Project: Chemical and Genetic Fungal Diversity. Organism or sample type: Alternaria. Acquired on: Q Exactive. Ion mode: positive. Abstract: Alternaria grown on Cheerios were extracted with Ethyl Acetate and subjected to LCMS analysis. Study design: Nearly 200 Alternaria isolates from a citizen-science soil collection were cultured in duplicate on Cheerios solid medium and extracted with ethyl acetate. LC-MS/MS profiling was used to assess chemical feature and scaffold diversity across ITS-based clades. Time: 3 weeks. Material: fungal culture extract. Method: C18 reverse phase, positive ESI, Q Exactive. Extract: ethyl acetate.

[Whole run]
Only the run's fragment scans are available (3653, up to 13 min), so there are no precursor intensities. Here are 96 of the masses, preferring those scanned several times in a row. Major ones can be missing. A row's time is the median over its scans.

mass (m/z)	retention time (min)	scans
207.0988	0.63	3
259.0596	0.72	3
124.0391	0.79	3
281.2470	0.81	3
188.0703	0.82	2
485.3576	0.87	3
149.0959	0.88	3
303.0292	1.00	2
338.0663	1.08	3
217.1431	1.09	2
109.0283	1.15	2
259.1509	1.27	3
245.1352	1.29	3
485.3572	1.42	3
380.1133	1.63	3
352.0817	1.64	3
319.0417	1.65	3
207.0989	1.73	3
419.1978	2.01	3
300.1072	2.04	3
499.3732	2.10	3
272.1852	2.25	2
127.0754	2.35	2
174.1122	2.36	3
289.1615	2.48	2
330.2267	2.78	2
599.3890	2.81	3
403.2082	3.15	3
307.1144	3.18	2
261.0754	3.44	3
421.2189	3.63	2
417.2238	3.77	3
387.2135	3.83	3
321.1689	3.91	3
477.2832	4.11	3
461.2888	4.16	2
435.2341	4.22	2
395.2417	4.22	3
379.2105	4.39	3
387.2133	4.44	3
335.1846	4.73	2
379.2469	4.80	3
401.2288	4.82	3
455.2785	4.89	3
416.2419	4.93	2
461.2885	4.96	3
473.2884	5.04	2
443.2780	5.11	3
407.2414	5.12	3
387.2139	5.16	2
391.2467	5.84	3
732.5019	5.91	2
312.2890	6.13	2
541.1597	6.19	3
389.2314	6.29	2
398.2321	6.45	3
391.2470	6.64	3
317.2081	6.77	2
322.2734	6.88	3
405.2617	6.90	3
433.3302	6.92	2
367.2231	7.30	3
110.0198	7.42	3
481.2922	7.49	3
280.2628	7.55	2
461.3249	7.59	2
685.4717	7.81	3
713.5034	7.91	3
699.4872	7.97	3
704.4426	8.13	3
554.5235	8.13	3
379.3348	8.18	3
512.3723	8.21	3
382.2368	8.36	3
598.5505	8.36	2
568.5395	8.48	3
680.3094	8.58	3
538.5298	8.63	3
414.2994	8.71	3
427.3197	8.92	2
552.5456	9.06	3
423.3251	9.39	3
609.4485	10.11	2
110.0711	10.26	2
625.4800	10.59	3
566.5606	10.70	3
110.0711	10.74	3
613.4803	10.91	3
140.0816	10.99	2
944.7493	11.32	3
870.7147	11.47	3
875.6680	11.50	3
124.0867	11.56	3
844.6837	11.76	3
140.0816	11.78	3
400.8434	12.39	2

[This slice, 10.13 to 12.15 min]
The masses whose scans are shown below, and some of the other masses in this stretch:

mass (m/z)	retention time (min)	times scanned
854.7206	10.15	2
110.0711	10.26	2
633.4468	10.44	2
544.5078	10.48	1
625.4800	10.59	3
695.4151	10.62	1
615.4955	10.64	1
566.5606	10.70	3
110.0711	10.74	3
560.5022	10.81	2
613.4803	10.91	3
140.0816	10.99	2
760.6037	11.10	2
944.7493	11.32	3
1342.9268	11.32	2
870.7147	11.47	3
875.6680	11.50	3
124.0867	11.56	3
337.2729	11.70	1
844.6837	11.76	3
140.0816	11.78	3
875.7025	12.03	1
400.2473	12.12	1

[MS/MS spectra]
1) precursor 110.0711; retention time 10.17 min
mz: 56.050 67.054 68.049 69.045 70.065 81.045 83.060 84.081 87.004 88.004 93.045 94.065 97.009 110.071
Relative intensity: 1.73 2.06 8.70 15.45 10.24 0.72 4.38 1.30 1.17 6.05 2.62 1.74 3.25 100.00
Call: The ion is C5H8N3+.
Peak assignments: 56.050: C3H6N+ (loss of C2H2N2); 68.049: C4H6N+ (loss of CH2N2); 69.045: C3H5N2+ (loss of C2H3N); 70.065: C4H8N+ (loss of CN2); 81.045: C4H5N2+ (loss of CH3N); 83.060: C4H7N2+ (loss of HCN); 93.045: C5H5N2+ (loss of NH3); 110.071: C5H8N3+ (precursor)

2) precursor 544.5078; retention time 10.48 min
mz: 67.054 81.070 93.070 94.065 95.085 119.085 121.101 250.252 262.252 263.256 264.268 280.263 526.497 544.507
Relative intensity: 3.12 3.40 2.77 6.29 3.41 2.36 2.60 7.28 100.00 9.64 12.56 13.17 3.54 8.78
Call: A weak lead: Cer 36:3;O2, C36H67NO3, [M+H-H2O]+.
Peak assignments: 94.065: C6H8N+; 250.252: C17H32N+; 262.252: C18H32N+; 264.268: C18H34N+; 280.263: C18H34NO+; 544.507: C36H66NO2+ (precursor)

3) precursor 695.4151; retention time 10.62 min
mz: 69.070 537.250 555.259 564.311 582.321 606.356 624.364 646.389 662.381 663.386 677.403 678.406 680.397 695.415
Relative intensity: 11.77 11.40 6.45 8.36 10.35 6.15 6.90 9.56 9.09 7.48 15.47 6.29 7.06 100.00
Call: Tentative formulas, best first: C42H55N4O5+, score 0.17. Mass differences fit H2O to 677.403. Low-mass fragments fit 69.070 C5H9+.

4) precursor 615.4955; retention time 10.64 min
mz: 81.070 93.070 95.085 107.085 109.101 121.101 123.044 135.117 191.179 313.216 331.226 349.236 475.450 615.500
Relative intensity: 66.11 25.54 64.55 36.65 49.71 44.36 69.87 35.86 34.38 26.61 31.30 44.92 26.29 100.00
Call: Tentative composition C39H67O5+. This scan alone may not settle the call.
Peak assignments: 81.070: C6H9+; 93.070: C7H9+; 95.085: C7H11+; 107.085: C8H11+; 109.101: C8H13+; 123.044: C7H7O2+; 135.117: C10H15+; 191.179: C14H23+; 313.216: C21H29O2+; 331.226: C21H31O3+; 349.236: C21H33O4+; 475.450: C32H59O2+ (loss of C7H8O3); 615.500: C39H67O5+ (precursor)

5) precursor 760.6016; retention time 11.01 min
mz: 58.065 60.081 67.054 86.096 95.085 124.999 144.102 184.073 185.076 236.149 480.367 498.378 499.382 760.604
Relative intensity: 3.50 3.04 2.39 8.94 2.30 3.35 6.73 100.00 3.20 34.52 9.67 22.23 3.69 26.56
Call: Low-mass fragments fit 144.102 C7H14NO2+, 86.096 C5H12N+.

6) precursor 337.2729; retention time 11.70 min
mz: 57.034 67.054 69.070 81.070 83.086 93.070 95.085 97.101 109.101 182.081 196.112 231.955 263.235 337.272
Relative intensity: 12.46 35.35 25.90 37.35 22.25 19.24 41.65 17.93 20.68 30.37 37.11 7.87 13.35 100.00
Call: The ion is C21H37O3+.
Peak assignments: 57.034: C3H5O+; 67.054: C5H7+; 69.070: C5H9+; 81.070: C6H9+; 83.086: C6H11+; 93.070: C7H9+; 95.085: C7H11+; 97.101: C7H13+; 109.101: C8H13+; 337.272: C21H37O3+ (precursor)

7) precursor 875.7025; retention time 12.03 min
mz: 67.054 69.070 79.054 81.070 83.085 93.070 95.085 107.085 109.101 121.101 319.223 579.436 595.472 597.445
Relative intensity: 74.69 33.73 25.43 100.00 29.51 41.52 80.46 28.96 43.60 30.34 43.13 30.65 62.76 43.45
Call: Low-mass fragments fit 109.101 C8H13+, 107.085 C8H11+, 95.085 C7H11+, 93.070 C7H9+, 83.085 C6H11+, 81.070 C6H9+, 79.054 C6H7+, 69.070 C5H9+, 67.054 C5H7+.

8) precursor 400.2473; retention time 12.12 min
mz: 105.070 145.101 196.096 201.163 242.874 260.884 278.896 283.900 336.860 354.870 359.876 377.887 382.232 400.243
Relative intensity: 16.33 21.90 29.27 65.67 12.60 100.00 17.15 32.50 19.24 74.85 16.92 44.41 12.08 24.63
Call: Ion C24H34NO4+, likely [M+H]+ of C24H33NO4; structure open. Some main peaks are unassigned, so the spectrum may be mixed.

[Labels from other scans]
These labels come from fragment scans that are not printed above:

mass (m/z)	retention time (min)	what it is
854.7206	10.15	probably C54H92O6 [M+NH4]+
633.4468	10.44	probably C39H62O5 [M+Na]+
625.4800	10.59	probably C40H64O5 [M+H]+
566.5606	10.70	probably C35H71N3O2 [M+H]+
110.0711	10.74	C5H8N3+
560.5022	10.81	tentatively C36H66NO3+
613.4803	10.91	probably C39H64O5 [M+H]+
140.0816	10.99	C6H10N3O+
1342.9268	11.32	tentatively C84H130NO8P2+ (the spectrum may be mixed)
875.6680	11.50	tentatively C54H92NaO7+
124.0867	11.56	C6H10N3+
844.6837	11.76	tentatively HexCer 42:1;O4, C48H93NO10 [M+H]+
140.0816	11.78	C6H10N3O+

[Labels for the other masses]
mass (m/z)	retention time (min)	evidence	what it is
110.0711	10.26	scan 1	C5H8N3+
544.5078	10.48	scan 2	tentatively Cer 36:3;O2, C36H67NO3 [M+H-H2O]+
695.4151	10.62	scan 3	no label
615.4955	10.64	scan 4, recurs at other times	tentatively C39H67O5+ (perhaps background, or a peak's tail)
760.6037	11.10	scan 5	no label
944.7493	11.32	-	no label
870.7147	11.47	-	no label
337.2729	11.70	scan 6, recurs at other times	C21H37O3+ (perhaps background, or a peak's tail)
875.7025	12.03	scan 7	no label
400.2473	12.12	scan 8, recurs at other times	probably C24H33NO4 [M+H]+ (the spectrum may be mixed) (perhaps background, or a peak's tail)